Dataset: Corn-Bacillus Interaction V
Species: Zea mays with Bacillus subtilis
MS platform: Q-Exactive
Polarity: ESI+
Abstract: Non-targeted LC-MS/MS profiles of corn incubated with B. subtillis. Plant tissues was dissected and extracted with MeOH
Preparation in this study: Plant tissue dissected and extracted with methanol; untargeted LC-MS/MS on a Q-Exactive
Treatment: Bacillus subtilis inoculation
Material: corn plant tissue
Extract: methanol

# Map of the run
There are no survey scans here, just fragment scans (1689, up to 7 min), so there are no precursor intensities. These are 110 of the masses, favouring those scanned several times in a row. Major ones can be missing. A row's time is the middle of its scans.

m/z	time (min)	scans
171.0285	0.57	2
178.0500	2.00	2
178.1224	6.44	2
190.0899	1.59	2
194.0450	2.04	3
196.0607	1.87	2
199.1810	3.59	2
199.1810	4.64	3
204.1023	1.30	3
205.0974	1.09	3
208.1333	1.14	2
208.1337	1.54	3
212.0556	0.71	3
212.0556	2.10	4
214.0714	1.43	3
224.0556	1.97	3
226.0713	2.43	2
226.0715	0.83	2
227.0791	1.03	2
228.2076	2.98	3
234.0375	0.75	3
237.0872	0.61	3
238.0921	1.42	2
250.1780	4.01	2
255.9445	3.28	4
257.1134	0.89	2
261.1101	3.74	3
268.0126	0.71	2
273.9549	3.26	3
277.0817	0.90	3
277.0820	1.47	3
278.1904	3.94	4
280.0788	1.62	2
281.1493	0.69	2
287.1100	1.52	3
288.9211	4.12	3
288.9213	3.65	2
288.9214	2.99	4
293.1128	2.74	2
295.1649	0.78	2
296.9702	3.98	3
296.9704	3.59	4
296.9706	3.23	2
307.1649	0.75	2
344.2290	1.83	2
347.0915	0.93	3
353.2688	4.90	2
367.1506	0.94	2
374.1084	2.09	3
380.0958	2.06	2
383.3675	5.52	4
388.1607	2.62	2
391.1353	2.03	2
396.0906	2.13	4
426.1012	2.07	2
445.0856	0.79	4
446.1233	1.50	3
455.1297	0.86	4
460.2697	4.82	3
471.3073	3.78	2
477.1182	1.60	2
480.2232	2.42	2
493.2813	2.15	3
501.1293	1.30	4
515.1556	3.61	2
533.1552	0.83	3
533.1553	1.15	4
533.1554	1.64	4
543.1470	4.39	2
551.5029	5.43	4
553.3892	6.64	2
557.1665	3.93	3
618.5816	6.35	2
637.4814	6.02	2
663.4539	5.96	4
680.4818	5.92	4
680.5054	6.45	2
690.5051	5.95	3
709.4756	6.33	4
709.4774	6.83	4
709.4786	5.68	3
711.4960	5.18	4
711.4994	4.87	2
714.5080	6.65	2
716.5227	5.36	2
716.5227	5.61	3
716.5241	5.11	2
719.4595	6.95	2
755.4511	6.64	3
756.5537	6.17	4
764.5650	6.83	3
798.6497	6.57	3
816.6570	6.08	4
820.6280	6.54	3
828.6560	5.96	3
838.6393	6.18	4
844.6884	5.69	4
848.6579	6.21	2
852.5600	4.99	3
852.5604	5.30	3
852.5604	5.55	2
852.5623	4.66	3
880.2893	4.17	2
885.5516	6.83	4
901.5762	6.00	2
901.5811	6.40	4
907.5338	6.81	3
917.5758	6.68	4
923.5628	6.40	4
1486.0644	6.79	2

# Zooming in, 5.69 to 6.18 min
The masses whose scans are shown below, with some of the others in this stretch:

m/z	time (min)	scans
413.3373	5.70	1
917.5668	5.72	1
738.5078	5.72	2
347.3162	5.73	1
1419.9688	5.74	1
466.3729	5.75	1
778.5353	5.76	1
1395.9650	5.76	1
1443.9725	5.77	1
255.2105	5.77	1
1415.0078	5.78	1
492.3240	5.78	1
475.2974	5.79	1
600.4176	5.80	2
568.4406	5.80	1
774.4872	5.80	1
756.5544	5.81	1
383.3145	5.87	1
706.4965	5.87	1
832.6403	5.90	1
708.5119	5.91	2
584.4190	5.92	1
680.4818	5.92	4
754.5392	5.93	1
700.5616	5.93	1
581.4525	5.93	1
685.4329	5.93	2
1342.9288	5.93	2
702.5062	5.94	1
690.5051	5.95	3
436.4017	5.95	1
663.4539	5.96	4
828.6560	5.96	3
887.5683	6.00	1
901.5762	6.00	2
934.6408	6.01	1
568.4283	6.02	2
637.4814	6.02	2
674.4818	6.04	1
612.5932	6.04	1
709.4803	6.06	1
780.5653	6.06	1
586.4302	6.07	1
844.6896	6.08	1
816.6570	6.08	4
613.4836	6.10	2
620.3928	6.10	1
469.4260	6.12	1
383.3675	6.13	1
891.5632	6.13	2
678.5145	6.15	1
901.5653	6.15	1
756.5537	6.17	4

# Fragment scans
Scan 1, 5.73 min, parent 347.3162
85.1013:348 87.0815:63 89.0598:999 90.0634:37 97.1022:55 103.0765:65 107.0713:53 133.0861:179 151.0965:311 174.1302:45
Likely 2-[2-(2-tetradecoxyethoxy)ethoxy]ethanol, CCCCCCCCCCCCCCOCCOCCOCCO or a close isomer (C20H42O4, [M+H]+). Class: Organooxygen compounds.
Peak formulas, by exact mass: 85.1013 = C6H13+; 87.0815 = C5H11O+; 97.1022 = C7H13+; 103.0765 = C5H11O2+; 107.0713 = C4H11O3+; 151.0965 = C6H15O4+

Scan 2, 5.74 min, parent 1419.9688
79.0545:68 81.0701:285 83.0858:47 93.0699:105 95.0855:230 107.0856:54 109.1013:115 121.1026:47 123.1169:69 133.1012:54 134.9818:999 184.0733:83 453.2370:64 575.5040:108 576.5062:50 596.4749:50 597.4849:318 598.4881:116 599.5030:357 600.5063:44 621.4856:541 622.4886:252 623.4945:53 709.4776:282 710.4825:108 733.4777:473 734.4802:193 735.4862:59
Small ions: 133.1012 C10H13+, 123.1169 C9H15+, 109.1013 C8H13+, 107.0856 C8H11+, 95.0855 C7H11+, 93.0699 C7H9+, 81.0701 C6H9+, 79.0545 C6H7+.

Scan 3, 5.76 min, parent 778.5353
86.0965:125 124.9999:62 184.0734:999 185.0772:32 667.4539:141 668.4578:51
Ion formula C42H78NNaO8P+; adduct and structure open. Class: Glycerophospholipids. Another ion of the same compound would help confirm this.
Peak formulas, by exact mass: 86.0965 = C5H12N+

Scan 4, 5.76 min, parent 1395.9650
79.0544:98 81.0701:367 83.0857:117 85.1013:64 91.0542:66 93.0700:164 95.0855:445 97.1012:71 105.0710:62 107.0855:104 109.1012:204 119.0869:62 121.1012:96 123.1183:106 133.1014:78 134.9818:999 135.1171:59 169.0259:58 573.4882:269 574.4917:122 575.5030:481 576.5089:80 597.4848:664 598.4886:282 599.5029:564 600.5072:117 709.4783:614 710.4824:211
Ion formula C76H142NaO16P2+; adduct and structure open. Another ion of the same compound would help confirm this. Much of the strong signal is not assigned to this ion.

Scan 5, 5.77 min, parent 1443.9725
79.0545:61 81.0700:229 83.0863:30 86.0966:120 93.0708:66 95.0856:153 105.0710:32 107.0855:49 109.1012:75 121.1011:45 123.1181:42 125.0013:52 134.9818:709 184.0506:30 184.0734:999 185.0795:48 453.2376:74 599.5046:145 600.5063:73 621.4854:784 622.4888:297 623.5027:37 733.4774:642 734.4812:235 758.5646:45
Small ions: 109.1012 C8H13+, 95.0856 C7H11+, 93.0708 C7H9+, 86.0966 C5H12N+, 81.0700 C6H9+, 79.0545 C6H7+.

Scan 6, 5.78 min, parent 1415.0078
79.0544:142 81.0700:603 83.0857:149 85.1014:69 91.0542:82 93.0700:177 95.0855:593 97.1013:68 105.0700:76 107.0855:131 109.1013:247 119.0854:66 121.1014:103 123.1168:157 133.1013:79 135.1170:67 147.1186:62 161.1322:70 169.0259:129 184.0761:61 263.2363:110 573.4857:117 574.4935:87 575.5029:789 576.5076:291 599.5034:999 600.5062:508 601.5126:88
Small ions: 161.1322 C12H17+, 135.1170 C10H15+, 133.1013 C10H13+, 123.1168 C9H15+, 121.1014 C9H13+, 119.0854 C9H11+, 109.1013 C8H13+, 107.0855 C8H11+, 105.0700 C8H9+, 97.1013 C7H13+, 95.0855 C7H11+, 93.0700 C7H9+, 91.0542 C7H7+, 85.1014 C6H13+, 83.0857 C6H11+, 81.0700 C6H9+, 79.0544 C6H7+.

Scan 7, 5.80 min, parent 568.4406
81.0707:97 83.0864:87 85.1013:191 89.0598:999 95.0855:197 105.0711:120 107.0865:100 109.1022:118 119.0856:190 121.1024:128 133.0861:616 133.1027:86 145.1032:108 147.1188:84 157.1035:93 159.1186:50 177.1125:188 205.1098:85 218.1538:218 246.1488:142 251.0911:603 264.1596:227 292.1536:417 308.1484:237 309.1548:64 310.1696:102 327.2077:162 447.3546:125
Small ions: 119.0856 C9H11+, 109.1022 C8H13+, 107.0865 C8H11+, 95.0855 C7H11+, 89.0598 C4H9O2+, 85.1013 C6H13+, 83.0864 C6H11+, 81.0707 C6H9+. Possible markers: 89.0598 (polyethylene glycol unit).

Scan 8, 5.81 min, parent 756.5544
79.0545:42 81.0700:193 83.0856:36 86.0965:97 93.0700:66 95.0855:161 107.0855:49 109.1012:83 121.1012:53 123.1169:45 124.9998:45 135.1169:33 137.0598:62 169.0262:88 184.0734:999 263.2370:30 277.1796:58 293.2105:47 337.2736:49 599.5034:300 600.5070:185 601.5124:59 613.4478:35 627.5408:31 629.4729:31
Level 3: PC 34:3 | C42H78NO8P | [M+H]+. Only the total of carbons and double bonds is known.
Peak formulas, by exact mass: 79.0545 = C6H7+; 81.0700 = C6H9+; 86.0965 = C5H12N+; 93.0700 = C7H9+; 95.0855 = C7H11+; 107.0855 = C8H11+; 109.1012 = C8H13+; 121.1012 = C9H13+; 123.1169 = C9H15+; 124.9998 = C2H6O4P+; 137.0598 = C8H9O2+; 169.0262 = C4H10O5P+; 184.0734 = C5H15NO4P+; 277.1796 = C17H25O3+; 293.2105 = C18H29O3+; 337.2736 = C21H37O3+; 599.5034 = C39H67O4+

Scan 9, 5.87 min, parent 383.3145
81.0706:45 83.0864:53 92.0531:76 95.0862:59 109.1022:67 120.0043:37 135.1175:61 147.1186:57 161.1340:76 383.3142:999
C21H44NaO4+; most likely C21H44O4 as [M+Na]+. No structure assigned. Another ion of the same compound would help confirm this.
Peak formulas, by exact mass: 81.0706 = C6H9+; 83.0864 = C6H11+; 95.0862 = C7H11+; 109.1022 = C8H13+; 135.1175 = C10H15+; 383.3142 = C21H44NaO4+ (precursor)

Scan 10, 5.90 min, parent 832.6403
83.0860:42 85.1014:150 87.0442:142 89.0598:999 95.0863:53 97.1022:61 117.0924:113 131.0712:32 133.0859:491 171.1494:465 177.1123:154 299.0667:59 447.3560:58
C42H90NO14+; most likely C42H86O14 as [M+NH4]+. No structure assigned. Class: Organooxygen compounds. A better scan would help confirm this.
Peak formulas, by exact mass: 83.0860 = C6H11+; 85.1014 = C6H13+; 87.0442 = C4H7O2+; 89.0598 = C4H9O2+; 95.0863 = C7H11+; 97.1022 = C7H13+; 133.0859 = C6H13O3+; 177.1123 = C8H17O4+

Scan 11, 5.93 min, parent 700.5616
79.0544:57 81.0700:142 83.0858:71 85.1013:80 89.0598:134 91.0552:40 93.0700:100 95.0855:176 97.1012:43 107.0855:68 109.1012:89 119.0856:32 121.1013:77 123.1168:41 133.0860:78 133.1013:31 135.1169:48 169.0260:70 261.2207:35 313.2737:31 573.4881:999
Ion formula C36H78NO11+; adduct and structure open. A better scan would help confirm this.

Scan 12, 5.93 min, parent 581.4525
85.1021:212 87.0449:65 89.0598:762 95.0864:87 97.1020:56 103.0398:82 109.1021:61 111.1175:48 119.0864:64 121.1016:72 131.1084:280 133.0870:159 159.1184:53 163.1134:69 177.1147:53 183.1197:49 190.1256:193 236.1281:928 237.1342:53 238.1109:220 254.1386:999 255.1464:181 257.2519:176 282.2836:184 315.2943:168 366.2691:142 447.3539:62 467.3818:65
Small ions: 133.0870 C6H13O3+, 121.1016 C9H13+, 119.0864 C9H11+, 109.1021 C8H13+, 103.0398 C4H7O3+, 97.1020 C7H13+, 95.0864 C7H11+, 89.0598 C4H9O2+, 87.0449 C4H7O2+, 85.1021 C6H13+. Possible markers: 133.0870 (polyethylene glycol unit), 89.0598 (polyethylene glycol unit).

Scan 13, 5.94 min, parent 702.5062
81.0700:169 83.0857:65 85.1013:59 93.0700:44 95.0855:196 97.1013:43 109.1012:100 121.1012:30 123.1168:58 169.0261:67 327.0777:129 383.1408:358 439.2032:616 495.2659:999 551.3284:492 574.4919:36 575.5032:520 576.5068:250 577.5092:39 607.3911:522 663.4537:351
Tentative composition C38H73NO8P+. Much of the strong signal is not assigned to this ion.

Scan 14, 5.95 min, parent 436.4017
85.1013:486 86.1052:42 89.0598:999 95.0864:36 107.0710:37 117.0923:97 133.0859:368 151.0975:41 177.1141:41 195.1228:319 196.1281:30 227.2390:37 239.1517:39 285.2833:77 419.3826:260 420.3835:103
C24H54NO5+; most likely C24H50O5 as [M+NH4]+. No structure assigned.
Ranked candidates for C24H50O5 [M+NH4]+: 0.50 2-[2-[2-(2-hexadecoxyethoxy)ethoxy]ethoxy]ethanol, CCCCCCCCCCCCCCCCOCCOCCOCCOCCO; 0.50 something else
Peak formulas, by exact mass: 85.1013 = C6H13+; 151.0975 = C6H15O4+; 195.1228 = C8H19O5+

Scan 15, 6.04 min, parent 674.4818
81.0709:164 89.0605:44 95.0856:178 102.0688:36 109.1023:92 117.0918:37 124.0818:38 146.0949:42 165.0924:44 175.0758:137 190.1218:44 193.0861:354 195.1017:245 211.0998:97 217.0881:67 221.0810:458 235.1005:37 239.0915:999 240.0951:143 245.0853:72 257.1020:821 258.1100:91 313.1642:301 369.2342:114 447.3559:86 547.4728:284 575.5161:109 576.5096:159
Small ions: 109.1023 C8H13+, 95.0856 C7H11+, 81.0709 C6H9+.

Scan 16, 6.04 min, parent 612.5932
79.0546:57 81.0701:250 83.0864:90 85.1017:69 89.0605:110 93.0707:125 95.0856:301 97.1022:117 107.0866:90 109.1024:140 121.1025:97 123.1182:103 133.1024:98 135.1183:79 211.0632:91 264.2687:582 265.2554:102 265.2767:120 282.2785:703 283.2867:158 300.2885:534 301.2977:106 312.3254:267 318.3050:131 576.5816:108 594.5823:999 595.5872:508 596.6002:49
Likely the lipid Cer 38:0;O3 (C38H77NO4, [M+H]+).
Peak formulas, by exact mass: 79.0546 = C6H7+; 81.0701 = C6H9+; 83.0864 = C6H11+; 85.1017 = C6H13+; 93.0707 = C7H9+; 95.0856 = C7H11+; 97.1022 = C7H13+; 107.0866 = C8H11+; 264.2687 = C18H34N+; 282.2785 = C18H36NO+; 300.2885 = C18H38NO2+; 312.3254 = C20H42NO+; 594.5823 = C38H76NO3+ loss of H2O

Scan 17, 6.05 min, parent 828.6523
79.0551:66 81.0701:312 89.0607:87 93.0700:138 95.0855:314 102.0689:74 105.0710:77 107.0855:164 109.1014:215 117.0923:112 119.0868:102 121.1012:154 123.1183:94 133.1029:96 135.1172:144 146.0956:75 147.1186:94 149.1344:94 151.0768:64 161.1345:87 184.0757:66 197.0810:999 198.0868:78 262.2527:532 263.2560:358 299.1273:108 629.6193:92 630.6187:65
Tentative composition C54H86NO5+.
Peak formulas, by exact mass: 79.0551 = C6H7+; 81.0701 = C6H9+; 93.0700 = C7H9+; 95.0855 = C7H11+; 105.0710 = C8H9+; 107.0855 = C8H11+; 109.1014 = C8H13+; 121.1012 = C9H13+; 135.1172 = C10H15+; 184.0757 = C12H10NO+; 197.0810 = C10H13O4+; 262.2527 = C18H32N+; 299.1273 = C18H19O4+; 630.6187 = C42H80NO2+

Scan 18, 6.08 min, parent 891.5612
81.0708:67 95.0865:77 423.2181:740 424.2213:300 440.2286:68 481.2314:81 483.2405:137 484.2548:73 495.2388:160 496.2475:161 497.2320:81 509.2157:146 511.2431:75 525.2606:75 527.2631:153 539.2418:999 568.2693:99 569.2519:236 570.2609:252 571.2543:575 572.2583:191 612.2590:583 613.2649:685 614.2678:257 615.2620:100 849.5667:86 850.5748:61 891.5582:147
Small ions: 95.0865 C7H11+, 81.0708 C6H9+.

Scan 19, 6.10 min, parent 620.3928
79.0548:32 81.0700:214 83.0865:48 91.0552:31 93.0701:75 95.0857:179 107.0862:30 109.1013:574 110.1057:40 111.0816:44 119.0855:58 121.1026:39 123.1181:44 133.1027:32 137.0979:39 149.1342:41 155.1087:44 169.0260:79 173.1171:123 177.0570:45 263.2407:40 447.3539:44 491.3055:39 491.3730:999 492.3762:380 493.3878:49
Tentative composition C31H59NO9P+.
Ranked candidates for C31H55O9P [M+NH4]+: 0.13 CCCCCC=CCC=CCCCCCCCC(=O)OCC(COP(=O)(O)OC)OC(=O)CCCCCCCC=O (in silico); 0.03 CCCCCC=CCC=CCCCCCCCC(=O)OC(COC(=O)CCCCCCCC=O)COP(=O)(O)OC (in silico); 0.84 something else
Peak formulas, by exact mass: 81.0700 = C6H9+; 83.0865 = C6H11+; 93.0701 = C7H9+; 95.0857 = C7H11+; 109.1013 = C8H13+; 119.0855 = C9H11+; 169.0260 = C4H10O5P+; 173.1171 = C9H17O3+; 491.3730 = C30H51O5+; 493.3878 = C30H53O5+

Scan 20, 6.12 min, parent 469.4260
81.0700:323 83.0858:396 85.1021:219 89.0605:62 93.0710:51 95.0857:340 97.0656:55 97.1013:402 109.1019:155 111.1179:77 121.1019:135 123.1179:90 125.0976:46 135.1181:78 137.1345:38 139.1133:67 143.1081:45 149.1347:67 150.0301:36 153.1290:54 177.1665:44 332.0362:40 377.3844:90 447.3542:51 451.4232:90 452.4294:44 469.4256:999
A weak lead: MG 26:1, C29H56O4, [M+H]+.
Peak formulas, by exact mass: 81.0700 = C6H9+; 83.0858 = C6H11+; 85.1021 = C6H13+; 93.0710 = C7H9+; 95.0857 = C7H11+; 97.0656 = C6H9O+; 97.1013 = C7H13+; 109.1019 = C8H13+; 111.1179 = C8H15+; 121.1019 = C9H13+; 123.1179 = C9H15+; 469.4256 = C29H57O4+ (precursor)

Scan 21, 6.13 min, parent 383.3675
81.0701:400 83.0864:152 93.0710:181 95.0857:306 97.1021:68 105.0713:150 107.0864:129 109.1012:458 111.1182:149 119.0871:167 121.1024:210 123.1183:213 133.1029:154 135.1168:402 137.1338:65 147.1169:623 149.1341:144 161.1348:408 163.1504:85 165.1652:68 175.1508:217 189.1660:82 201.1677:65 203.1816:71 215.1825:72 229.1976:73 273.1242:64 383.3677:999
Ion formula C28H47+; adduct and structure open. A better scan would help confirm this.
Peak formulas, by exact mass: 81.0701 = C6H9+; 83.0864 = C6H11+; 93.0710 = C7H9+; 95.0857 = C7H11+; 97.1021 = C7H13+; 107.0864 = C8H11+; 109.1012 = C8H13+; 135.1168 = C10H15+; 147.1169 = C11H15+; 383.3677 = C28H47+ (precursor)

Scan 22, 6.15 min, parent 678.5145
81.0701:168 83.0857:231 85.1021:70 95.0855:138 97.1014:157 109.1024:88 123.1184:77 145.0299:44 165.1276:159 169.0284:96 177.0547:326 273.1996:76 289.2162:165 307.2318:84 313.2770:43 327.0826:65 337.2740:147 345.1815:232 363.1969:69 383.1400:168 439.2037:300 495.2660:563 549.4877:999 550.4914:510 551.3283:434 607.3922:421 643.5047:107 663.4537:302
Small ions: 97.1014 C7H13+, 95.0855 C7H11+, 85.1021 C6H13+, 83.0857 C6H11+, 81.0701 C6H9+.

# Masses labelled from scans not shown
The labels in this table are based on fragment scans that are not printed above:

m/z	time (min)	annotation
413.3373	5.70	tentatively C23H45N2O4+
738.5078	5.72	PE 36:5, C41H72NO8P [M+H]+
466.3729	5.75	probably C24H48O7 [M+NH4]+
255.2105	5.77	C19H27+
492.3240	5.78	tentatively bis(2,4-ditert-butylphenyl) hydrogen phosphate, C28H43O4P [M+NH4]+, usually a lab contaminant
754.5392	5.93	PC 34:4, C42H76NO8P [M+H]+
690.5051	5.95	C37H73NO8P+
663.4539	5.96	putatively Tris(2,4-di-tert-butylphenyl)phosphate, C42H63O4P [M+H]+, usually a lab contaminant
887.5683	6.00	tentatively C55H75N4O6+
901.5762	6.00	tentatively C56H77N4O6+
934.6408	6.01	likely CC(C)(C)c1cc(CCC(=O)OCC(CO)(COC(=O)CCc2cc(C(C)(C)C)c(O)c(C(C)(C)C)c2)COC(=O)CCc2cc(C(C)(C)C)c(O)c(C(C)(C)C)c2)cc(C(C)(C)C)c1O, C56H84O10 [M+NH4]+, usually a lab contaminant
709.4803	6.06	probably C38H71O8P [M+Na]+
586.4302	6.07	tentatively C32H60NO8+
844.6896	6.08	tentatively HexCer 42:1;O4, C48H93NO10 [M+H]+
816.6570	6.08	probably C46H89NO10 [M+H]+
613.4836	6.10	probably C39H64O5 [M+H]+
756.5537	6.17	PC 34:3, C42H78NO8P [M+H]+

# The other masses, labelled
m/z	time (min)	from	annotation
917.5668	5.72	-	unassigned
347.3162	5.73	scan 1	likely 2-[2-(2-tetradecoxyethoxy)ethoxy]ethanol or an isomer, C20H42O4 [M+H]+, usually a lab contaminant
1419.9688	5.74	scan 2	unassigned
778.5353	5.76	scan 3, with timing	probably [M+Na]+ of the molecule that gives 756.5544 (PC 34:3)
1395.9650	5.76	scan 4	probably C76H142NaO16P2+ (the spectrum may be mixed)
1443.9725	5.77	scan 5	unassigned
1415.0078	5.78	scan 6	unassigned
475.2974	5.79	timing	probably [M+H]+ of the molecule that gives 492.3240 (C28H43O4P), usually a lab contaminant
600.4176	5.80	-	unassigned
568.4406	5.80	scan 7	unassigned
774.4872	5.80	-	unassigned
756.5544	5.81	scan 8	PC 34:3, C42H78NO8P [M+H]+
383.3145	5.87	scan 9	probably C21H44O4 [M+Na]+
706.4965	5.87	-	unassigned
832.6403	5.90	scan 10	probably C42H86O14 [M+NH4]+
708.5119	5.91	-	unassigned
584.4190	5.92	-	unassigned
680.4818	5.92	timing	probably [M+NH4]+ of the molecule that gives 663.4539 (putatively Tris(2,4-di-tert-butylphenyl)phosphate), usually a lab contaminant
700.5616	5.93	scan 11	probably C36H78NO11+
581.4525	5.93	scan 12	unassigned
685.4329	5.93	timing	probably [M+Na]+ of the molecule that gives 663.4539 (putatively Tris(2,4-di-tert-butylphenyl)phosphate), usually a lab contaminant
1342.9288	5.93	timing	probably [2M+NH4]+ of the molecule that gives 663.4539 (putatively Tris(2,4-di-tert-butylphenyl)phosphate), usually a lab contaminant
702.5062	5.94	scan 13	tentatively C38H73NO8P+ (the spectrum may be mixed)
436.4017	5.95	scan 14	probably C24H50O5 [M+NH4]+
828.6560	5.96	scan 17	tentatively C54H86NO5+
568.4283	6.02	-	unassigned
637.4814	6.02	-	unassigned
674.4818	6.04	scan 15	unassigned
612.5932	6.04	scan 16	likely Cer 38:0;O3, C38H77NO4 [M+H]+
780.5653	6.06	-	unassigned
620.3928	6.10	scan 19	tentatively C31H59NO9P+
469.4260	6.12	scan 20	tentatively MG 26:1, C29H56O4 [M+H]+
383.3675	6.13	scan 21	probably C28H47+
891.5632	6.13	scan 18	unassigned
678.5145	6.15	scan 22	unassigned
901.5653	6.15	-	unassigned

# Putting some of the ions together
- At 5.78 min, 2 masses probably come from one molecule, tentatively bis(2,4-ditert-butylphenyl) hydrogen phosphate (C28H43O4P), usually a lab contaminant: 492.3240 [M+NH4]+ and 475.2974 [M+H]+.
- At 5.81 min, 2 masses probably come from one molecule, PC 34:3 (C42H78NO8P): 756.5544 [M+H]+ and 778.5353 [M+Na]+.
- At 5.96 min, 4 masses probably come from one molecule, putatively Tris(2,4-di-tert-butylphenyl)phosphate (C42H63O4P), usually a lab contaminant: 663.4539 [M+H]+, 685.4329 [M+Na]+, 680.4818 [M+NH4]+ and 1342.9288 [2M+NH4]+.